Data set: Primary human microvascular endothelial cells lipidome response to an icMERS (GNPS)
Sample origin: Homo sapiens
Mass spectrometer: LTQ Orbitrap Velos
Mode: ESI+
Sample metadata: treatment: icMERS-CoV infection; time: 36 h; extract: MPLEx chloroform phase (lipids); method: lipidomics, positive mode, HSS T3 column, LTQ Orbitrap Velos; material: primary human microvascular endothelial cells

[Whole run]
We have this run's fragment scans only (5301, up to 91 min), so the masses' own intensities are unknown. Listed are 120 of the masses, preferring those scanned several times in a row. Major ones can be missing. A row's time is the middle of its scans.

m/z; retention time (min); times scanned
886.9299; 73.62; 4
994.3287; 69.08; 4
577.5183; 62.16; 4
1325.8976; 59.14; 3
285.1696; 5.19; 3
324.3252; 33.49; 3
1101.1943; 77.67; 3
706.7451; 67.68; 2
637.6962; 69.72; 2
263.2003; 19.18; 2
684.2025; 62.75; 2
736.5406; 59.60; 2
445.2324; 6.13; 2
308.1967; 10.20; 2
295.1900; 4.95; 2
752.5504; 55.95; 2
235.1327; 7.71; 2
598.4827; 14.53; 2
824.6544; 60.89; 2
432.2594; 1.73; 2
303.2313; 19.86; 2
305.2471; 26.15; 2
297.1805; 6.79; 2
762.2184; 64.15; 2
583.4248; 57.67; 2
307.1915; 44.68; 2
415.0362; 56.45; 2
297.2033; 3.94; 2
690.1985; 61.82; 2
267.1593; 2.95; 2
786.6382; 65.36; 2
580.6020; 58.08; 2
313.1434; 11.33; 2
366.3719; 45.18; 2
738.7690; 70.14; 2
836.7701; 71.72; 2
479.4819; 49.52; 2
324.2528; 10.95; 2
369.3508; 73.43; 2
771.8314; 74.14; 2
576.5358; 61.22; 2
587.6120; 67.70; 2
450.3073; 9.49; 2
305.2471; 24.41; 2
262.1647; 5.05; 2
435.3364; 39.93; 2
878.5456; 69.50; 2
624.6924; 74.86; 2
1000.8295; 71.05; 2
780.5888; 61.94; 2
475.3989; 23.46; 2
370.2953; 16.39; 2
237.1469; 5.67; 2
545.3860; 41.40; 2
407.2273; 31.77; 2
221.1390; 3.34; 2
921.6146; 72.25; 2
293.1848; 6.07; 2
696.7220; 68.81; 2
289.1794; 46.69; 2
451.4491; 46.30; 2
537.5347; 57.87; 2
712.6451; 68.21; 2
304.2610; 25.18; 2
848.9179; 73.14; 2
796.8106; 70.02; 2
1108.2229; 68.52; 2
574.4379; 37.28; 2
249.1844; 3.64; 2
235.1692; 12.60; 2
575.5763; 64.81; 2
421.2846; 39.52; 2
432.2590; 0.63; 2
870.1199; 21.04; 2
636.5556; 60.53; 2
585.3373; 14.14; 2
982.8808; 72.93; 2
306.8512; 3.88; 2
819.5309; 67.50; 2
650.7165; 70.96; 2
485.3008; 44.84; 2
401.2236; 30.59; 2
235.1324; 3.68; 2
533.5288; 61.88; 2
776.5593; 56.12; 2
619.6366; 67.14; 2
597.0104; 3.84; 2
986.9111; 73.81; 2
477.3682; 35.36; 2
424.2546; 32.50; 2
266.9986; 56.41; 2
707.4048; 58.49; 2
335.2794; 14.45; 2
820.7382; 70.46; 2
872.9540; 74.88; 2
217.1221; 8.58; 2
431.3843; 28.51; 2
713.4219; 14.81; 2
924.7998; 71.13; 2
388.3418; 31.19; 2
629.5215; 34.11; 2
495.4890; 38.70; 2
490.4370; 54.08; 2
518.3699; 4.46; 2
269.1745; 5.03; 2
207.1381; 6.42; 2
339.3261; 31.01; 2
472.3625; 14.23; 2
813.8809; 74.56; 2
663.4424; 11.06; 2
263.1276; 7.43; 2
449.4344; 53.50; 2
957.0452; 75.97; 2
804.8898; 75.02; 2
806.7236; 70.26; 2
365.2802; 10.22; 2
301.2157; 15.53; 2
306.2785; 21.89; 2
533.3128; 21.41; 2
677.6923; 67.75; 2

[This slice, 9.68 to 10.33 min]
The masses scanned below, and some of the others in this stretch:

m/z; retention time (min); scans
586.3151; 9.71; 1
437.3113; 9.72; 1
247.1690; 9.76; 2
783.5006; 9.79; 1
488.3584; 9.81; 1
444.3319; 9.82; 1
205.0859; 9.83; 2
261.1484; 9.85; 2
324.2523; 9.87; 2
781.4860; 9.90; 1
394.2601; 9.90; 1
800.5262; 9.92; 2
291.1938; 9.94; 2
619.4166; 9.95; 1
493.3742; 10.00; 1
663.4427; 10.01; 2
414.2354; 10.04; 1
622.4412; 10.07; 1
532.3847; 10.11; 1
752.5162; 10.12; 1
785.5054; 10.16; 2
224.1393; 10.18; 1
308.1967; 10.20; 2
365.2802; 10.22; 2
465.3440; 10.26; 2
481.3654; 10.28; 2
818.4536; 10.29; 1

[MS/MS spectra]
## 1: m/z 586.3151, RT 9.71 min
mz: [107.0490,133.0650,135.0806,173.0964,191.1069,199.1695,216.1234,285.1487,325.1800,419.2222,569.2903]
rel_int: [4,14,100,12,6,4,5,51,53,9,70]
The ion is C36H44NO6+. Likely class: Benzene and substituted derivatives.
Peaks: 133.0650 C9H9O+; 135.0806 C9H11O+; 173.0964 C12H13O+; 191.1069 C12H15O2+; 199.1695 C12H23O2+; 216.1234 C10H18NO4+; 285.1487 C18H21O3+; 325.1800 C21H25O3+; 419.2222 C27H31O4+; 569.2903 C36H41O6+ (NH3 lost)

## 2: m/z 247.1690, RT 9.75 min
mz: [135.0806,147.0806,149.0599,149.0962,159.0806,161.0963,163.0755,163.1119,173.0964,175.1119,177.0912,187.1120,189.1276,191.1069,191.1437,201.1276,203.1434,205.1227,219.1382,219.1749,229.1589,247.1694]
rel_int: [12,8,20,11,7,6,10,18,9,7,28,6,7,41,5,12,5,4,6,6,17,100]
Likely formula C16H22O2 ([M+H]+, ion C16H23O2+).
Peaks: 135.0806 C9H11O+; 147.0806 C10H11O+; 149.0599 C9H9O2+ (C7H14 lost); 149.0962 C10H13O+ (C6H10O lost); 159.0806 C11H11O+ (C5H12O lost); 161.0963 C11H13O+ (C5H10O lost); 163.0755 C10H11O2+ (C6H12 lost); 163.1119 C11H15O+ (C5H8O lost); 173.0964 C12H13O+ (C4H10O lost); 175.1119 C12H15O+ (C4H8O lost); 177.0912 C11H13O2+ (C5H10 lost); 187.1120 C13H15O+ (C3H8O lost); 189.1276 C13H17O+ (C3H6O lost); 191.1069 C12H15O2+ (C4H8 lost); 191.1437 C13H19O+ (C3H4O lost); 201.1276 C14H17O+ (C2H6O lost); 203.1434 C14H19O+ (C2H4O lost); 205.1227 C13H17O2+ (C3H6 lost); 219.1382 C14H19O2+ (C2H4 lost); 219.1749 C15H23O+ (CO lost); 229.1589 C16H21O+ (H2O lost); 247.1694 C16H23O2+ precursor

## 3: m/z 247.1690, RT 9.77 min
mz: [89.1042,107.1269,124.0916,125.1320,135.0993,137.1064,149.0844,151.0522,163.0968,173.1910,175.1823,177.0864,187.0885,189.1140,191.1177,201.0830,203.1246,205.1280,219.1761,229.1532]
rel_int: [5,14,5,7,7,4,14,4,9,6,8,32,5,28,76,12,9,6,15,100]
The ion is C16H23O2+. A better scan would help confirm this. Much of the strong signal is not assigned to this ion.

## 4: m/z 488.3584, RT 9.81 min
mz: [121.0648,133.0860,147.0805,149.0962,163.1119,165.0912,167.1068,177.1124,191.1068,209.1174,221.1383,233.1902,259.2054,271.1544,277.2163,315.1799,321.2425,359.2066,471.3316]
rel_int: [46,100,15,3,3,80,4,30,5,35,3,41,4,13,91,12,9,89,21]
Likely CC(C)(C)CC(C)(C)c1ccc(OCCOCCOCCOCCOCCOCCO)cc1 (C26H46O7, [M+NH4]+). Likely class: Benzene and substituted derivatives.
Peaks: 121.0648 C8H9O+; 147.0805 C10H11O+; 165.0912 C10H13O2+; 191.1068 C12H15O2+; 209.1174 C12H17O3+; 233.1902 C16H25O+ (piece *CCOc1ccc(C(C)(C)CC(C)(C)C)cc1); 271.1544 C14H23O5+; 315.1799 C16H27O6+; 359.2066 C18H31O7+ (piece *c1ccc(OCCOCCOCCOCCOCCOCCO)cc1); 471.3316 C26H47O7+ (NH3 lost)
Ranked candidates for C26H46O7 [M+NH4]+: CC(C)(C)CC(C)(C)c1ccc(OCCOCCOCCOCCOCCOCCO)cc1, p=73%; not listed, p=27%

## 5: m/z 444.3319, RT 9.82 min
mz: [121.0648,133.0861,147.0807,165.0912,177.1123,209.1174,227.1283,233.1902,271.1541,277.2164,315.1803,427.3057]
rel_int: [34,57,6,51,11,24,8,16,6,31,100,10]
Likely CC(C)(C)CC(C)(C)c1ccc(OCCOCCOCCOCCOCCO)cc1 (C24H42O6, [M+NH4]+).
Peaks: 121.0648 C8H9O+; 147.0807 C10H11O+; 165.0912 C10H13O2+; 209.1174 C12H17O3+; 227.1283 C12H19O4+; 233.1902 C16H25O+ (piece *CCOc1ccc(C(C)(C)CC(C)(C)C)cc1); 271.1541 C14H23O5+; 315.1803 C16H27O6+ (piece *c1ccc(OCCOCCOCCOCCOCCO)cc1); 427.3057 C24H43O6+ (NH3 lost)
Ranked candidates for C24H42O6 [M+NH4]+: CC(C)(C)CC(C)(C)c1ccc(OCCOCCOCCOCCOCCO)cc1, p=71%; CCCCCC(C)(C)c1ccc(OCCOCCOCCOCCOCCO)cc1, p=4%; not listed, p=25%

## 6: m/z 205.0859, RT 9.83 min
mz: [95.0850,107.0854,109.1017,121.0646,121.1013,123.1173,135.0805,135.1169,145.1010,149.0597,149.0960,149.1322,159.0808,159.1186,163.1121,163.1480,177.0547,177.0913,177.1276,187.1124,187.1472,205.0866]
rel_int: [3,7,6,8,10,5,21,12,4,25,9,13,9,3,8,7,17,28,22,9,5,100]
Ion formula probably C12H13O3+.
Peaks: 107.0854 C8H11+ (C4H2O3 lost); 121.0646 C8H9O+ (C4H4O2 lost); 121.1013 C9H13+ (C3O3 lost); 135.0805 C9H11O+ (C3H2O2 lost); 149.0597 C9H9O2+ (C3H4O lost); 149.0960 C10H13O+ (C2O2 lost); 159.0808 C11H11O+ (CH2O2 lost); 177.0547 C10H9O3+ (C2H4 lost); 177.0913 C11H13O2+ (CO lost); 205.0866 C12H13O3+ precursor

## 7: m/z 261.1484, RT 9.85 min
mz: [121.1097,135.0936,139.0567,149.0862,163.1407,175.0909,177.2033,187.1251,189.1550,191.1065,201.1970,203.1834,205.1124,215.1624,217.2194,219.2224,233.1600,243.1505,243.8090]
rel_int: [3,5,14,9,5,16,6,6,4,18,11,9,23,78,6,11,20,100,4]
The ion is C16H21O3+. A better scan would help confirm this. Much of the strong signal is not assigned to this ion.

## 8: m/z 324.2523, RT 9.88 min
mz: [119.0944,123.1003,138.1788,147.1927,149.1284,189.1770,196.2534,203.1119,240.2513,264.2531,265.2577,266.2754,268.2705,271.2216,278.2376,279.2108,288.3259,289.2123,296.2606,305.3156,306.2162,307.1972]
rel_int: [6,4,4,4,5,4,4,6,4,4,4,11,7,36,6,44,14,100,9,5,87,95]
Ion formula probably C19H34NO3+. A better scan would help confirm this. Much of the strong signal is not assigned to this ion.

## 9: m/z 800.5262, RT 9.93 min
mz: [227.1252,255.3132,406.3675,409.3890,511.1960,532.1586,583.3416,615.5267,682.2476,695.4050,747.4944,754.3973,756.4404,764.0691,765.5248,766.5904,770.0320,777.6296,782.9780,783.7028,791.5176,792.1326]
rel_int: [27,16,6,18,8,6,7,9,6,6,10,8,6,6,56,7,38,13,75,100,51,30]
Ion formula probably C42H70N7O8+. This ion alone may not settle the call. Much of the strong signal is not assigned to this ion.

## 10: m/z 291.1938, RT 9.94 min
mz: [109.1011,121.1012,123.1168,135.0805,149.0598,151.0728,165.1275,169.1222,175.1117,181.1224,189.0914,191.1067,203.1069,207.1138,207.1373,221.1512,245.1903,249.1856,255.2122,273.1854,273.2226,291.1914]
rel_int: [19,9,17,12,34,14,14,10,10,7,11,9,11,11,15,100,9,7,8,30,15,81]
By mass alone: 169.1222 C10H17O2+, 165.1275 C11H17O+, 135.0805 C9H11O+, 123.1168 C9H15+, 121.1012 C9H13+, 109.1011 C8H13+. No confident formula. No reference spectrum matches.

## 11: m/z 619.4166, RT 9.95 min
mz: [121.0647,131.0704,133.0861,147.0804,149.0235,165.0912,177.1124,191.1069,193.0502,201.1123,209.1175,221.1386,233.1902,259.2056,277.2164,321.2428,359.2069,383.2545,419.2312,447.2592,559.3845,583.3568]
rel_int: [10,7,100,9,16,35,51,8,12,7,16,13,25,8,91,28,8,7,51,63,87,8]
By mass alone: 133.0861 C6H13O3+, 131.0704 C6H11O3+, 121.0647 C8H9O+. Commonly read as 133.0861 (polyethylene glycol unit), though other structures fit. Ranked ion formulas (unconfirmed): C31H59N2O10+, score 0.29. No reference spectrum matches.

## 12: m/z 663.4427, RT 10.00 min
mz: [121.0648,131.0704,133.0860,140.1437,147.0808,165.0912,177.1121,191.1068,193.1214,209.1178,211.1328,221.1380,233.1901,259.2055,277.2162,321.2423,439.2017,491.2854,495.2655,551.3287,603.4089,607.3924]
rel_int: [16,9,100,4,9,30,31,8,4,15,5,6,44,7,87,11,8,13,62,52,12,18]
By mass alone: 133.0860 C6H13O3+, 131.0704 C6H11O3+, 121.0648 C8H9O+. Commonly read as 133.0860 (polyethylene glycol unit), though other structures fit. Ranked ion formulas (unconfirmed): C33H63N2O11+, score 0.09. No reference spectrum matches.

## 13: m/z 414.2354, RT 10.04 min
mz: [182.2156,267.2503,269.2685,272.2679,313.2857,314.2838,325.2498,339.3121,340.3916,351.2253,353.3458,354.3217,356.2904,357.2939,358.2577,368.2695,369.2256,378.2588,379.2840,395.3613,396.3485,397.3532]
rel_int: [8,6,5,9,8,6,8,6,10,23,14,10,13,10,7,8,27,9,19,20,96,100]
The ion is C21H33N3NaO4+. This ion alone may not settle the call.

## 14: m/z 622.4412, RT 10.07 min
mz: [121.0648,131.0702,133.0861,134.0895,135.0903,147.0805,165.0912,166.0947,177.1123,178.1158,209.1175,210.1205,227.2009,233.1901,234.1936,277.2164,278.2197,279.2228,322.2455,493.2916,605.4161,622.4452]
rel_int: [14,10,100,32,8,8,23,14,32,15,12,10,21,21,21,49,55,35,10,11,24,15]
Neutral losses: NH3 to 605.4161. By mass alone: 133.0861 C6H13O3+, 131.0702 C6H11O3+, 121.0648 C8H9O+. Commonly read as 133.0861 (polyethylene glycol unit), though other structures fit. No confident formula. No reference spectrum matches.

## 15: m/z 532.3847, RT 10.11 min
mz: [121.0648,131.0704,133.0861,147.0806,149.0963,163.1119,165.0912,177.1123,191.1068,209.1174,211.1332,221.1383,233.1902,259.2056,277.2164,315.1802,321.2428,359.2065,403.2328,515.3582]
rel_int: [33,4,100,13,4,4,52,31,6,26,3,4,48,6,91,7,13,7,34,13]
Likely CC(C)(C)CC(C)(C)c1ccc(OCCOCCOCCOCCOCCOCCOCCO)cc1 (C28H50O8, [M+NH4]+). Likely class: Benzene and substituted derivatives.
Peaks: 121.0648 C8H9O+; 147.0806 C10H11O+; 149.0963 C10H13O+; 165.0912 C10H13O2+; 191.1068 C12H15O2+; 209.1174 C12H17O3+; 233.1902 C16H25O+ (piece *CCOc1ccc(C(C)(C)CC(C)(C)C)cc1); 259.2056 C18H27O+; 277.2164 C18H29O2+ (piece *CCOCCOc1ccc(C(C)(C)CC(C)(C)C)cc1); 315.1802 C16H27O6+; 359.2065 C18H31O7+; 403.2328 C20H35O8+ (piece *c1ccc(OCCOCCOCCOCCOCCOCCOCCO)cc1); 515.3582 C28H51O8+ (NH3 lost)
Ranked candidates for C28H50O8 [M+NH4]+: CC(C)(C)CC(C)(C)c1ccc(OCCOCCOCCOCCOCCOCCOCCO)cc1, p=74%; not listed, p=26%

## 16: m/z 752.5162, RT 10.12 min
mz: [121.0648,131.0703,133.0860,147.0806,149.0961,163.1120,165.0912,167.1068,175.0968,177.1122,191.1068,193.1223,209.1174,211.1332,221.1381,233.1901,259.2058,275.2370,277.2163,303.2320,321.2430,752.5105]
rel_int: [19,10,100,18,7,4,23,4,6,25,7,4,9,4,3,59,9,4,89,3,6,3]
Tentatively CC(C)(C)CC(C)(C)c1ccc(OCCOCCOCCOCCOCCOCCOCCOCCOCCOCCOCCOCCO)cc1 or a related isomer (C38H70O13, [M+NH4]+).
Peaks: 121.0648 C8H9O+; 131.0703 C6H11O3+; 133.0860 C6H13O3+; 147.0806 C10H11O+; 149.0961 C10H13O+; 165.0912 C10H13O2+; 175.0968 C8H15O4+; 177.1122 C8H17O4+; 191.1068 C12H15O2+; 209.1174 C12H17O3+; 211.1332 C12H19O3+; 233.1901 C16H25O+; 259.2058 C18H27O+; 275.2370 C19H31O+; 277.2163 C18H29O2+; 321.2430 C20H33O3+; 752.5105 C38H74NO13+ precursor
Ranked candidates for C38H70O13 [M+NH4]+: CC(C)(C)CC(C)(C)c1ccc(OCCOCCOCCOCCOCCOCCOCCOCCOCCOCCOCCOCCO)cc1, p=25%; CCCCCCCCc1ccc(OCCOCCOCCOCCOCCOCCOCCOCCOCCOCCOCCOCCO)cc1, p=17%; not listed, p=58%

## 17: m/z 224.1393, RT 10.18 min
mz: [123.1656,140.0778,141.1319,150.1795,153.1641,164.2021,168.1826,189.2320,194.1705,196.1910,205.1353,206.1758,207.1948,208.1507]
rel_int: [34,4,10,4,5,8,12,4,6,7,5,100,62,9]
The ion is C11H18N3O2+. A better scan would help confirm this. Much of the strong signal is not assigned to this ion.

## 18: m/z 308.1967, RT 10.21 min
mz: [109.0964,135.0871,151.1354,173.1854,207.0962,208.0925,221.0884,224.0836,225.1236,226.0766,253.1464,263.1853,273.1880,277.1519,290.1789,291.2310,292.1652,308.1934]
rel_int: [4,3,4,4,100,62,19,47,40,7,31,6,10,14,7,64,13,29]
The ion is C16H26N3O3+. A better scan would help confirm this. Much of the strong signal is not assigned to this ion.

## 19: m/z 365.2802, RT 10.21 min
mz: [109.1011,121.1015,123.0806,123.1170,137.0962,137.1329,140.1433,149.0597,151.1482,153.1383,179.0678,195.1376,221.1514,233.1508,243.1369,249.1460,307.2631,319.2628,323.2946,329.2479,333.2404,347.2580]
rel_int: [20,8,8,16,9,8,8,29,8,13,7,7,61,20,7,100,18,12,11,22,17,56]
By mass alone: 153.1383 C9H17N2+, 151.1482 C11H19+, 140.1433 C9H18N+, 137.1329 C10H17+, 137.0962 C9H13O+, 123.1170 C9H15+, 123.0806 C8H11O+, 121.1015 C9H13+, 109.1011 C8H13+. No confident formula. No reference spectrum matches.

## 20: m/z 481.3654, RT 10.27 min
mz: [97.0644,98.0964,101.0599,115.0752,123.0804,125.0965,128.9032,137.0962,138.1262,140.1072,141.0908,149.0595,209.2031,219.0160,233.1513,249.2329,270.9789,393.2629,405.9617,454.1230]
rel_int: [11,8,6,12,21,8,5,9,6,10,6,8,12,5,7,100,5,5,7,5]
By mass alone: 140.1072 C8H14NO+, 137.0962 C9H13O+, 125.0965 C8H13O+, 123.0804 C8H11O+, 115.0752 C6H11O2+, 101.0599 C5H9O2+, 98.0964 C6H12N+. No confident formula. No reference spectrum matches.

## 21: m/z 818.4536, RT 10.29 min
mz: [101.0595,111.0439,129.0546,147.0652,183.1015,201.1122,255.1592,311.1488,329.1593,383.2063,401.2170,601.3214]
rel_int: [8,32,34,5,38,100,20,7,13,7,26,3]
Tentatively O=C1CCCCC(=O)OCCCCOC(=O)CCCCC(=O)OCCCCOC(=O)CCCCC(=O)OCCCCOC(=O)CCCCC(=O)OCCCCO1 (C40H64O16, [M+NH4]+).
Peaks: 101.0595 C5H9O2+; 111.0439 C6H7O2+; 129.0546 C6H9O3+; 147.0652 C6H11O4+; 183.1015 C10H15O3+; 201.1122 C10H17O4+; 255.1592 C14H23O4+; 311.1488 C16H23O6+; 329.1593 C16H25O7+; 383.2063 C20H31O7+; 401.2170 C20H33O8+
Ranked candidates for C40H64O16 [M+NH4]+: O=C1CCCCC(=O)OCCCCOC(=O)CCCCC(=O)OCCCCOC(=O)CCCCC(=O)OCCCCOC(=O)CCCCC(=O)OCCCCO1, p=61%; not listed, p=39%

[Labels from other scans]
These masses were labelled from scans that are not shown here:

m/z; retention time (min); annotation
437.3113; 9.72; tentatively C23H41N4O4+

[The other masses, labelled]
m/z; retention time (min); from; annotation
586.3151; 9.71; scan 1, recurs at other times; C36H44NO6+ (perhaps background, or a peak's tail)
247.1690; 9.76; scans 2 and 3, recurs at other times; probably C16H22O2 [M+H]+ (perhaps background, or a peak's tail)
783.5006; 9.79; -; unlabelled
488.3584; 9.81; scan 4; likely CC(C)(C)CC(C)(C)c1ccc(OCCOCCOCCOCCOCCOCCO)cc1, C26H46O7 [M+NH4]+, usually a lab contaminant
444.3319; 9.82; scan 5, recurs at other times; likely CC(C)(C)CC(C)(C)c1ccc(OCCOCCOCCOCCOCCO)cc1, C24H42O6 [M+NH4]+, usually a lab contaminant (perhaps background, or a peak's tail)
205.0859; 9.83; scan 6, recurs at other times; tentatively C12H13O3+ (perhaps background, or a peak's tail)
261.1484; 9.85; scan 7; probably C16H21O3+ (the spectrum may be mixed)
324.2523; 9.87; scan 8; tentatively C19H34NO3+ (the spectrum may be mixed)
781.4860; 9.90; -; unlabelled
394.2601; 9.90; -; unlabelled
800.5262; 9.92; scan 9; tentatively C42H70N7O8+ (the spectrum may be mixed)
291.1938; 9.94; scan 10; unlabelled
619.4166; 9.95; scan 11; unlabelled
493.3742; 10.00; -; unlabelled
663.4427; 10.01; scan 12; unlabelled
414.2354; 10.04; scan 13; probably C21H33N3NaO4+
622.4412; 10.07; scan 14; unlabelled
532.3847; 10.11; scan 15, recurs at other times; likely CC(C)(C)CC(C)(C)c1ccc(OCCOCCOCCOCCOCCOCCOCCO)cc1, C28H50O8 [M+NH4]+, usually a lab contaminant (perhaps background, or a peak's tail)
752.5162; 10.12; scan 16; tentatively CC(C)(C)CC(C)(C)c1ccc(OCCOCCOCCOCCOCCOCCOCCOCCOCCOCCOCCOCCO)cc1 or an isomer, C38H70O13 [M+NH4]+, usually a lab contaminant
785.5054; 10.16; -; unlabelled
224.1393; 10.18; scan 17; probably C11H18N3O2+ (the spectrum may be mixed)
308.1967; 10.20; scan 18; probably C16H26N3O3+ (the spectrum may be mixed)
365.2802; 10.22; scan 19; unlabelled
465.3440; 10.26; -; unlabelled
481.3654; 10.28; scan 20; unlabelled
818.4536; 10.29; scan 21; tentatively O=C1CCCCC(=O)OCCCCOC(=O)CCCCC(=O)OCCCCOC(=O)CCCCC(=O)OCCCCOC(=O)CCCCC(=O)OCCCCO1, C40H64O16 [M+NH4]+, usually a lab contaminant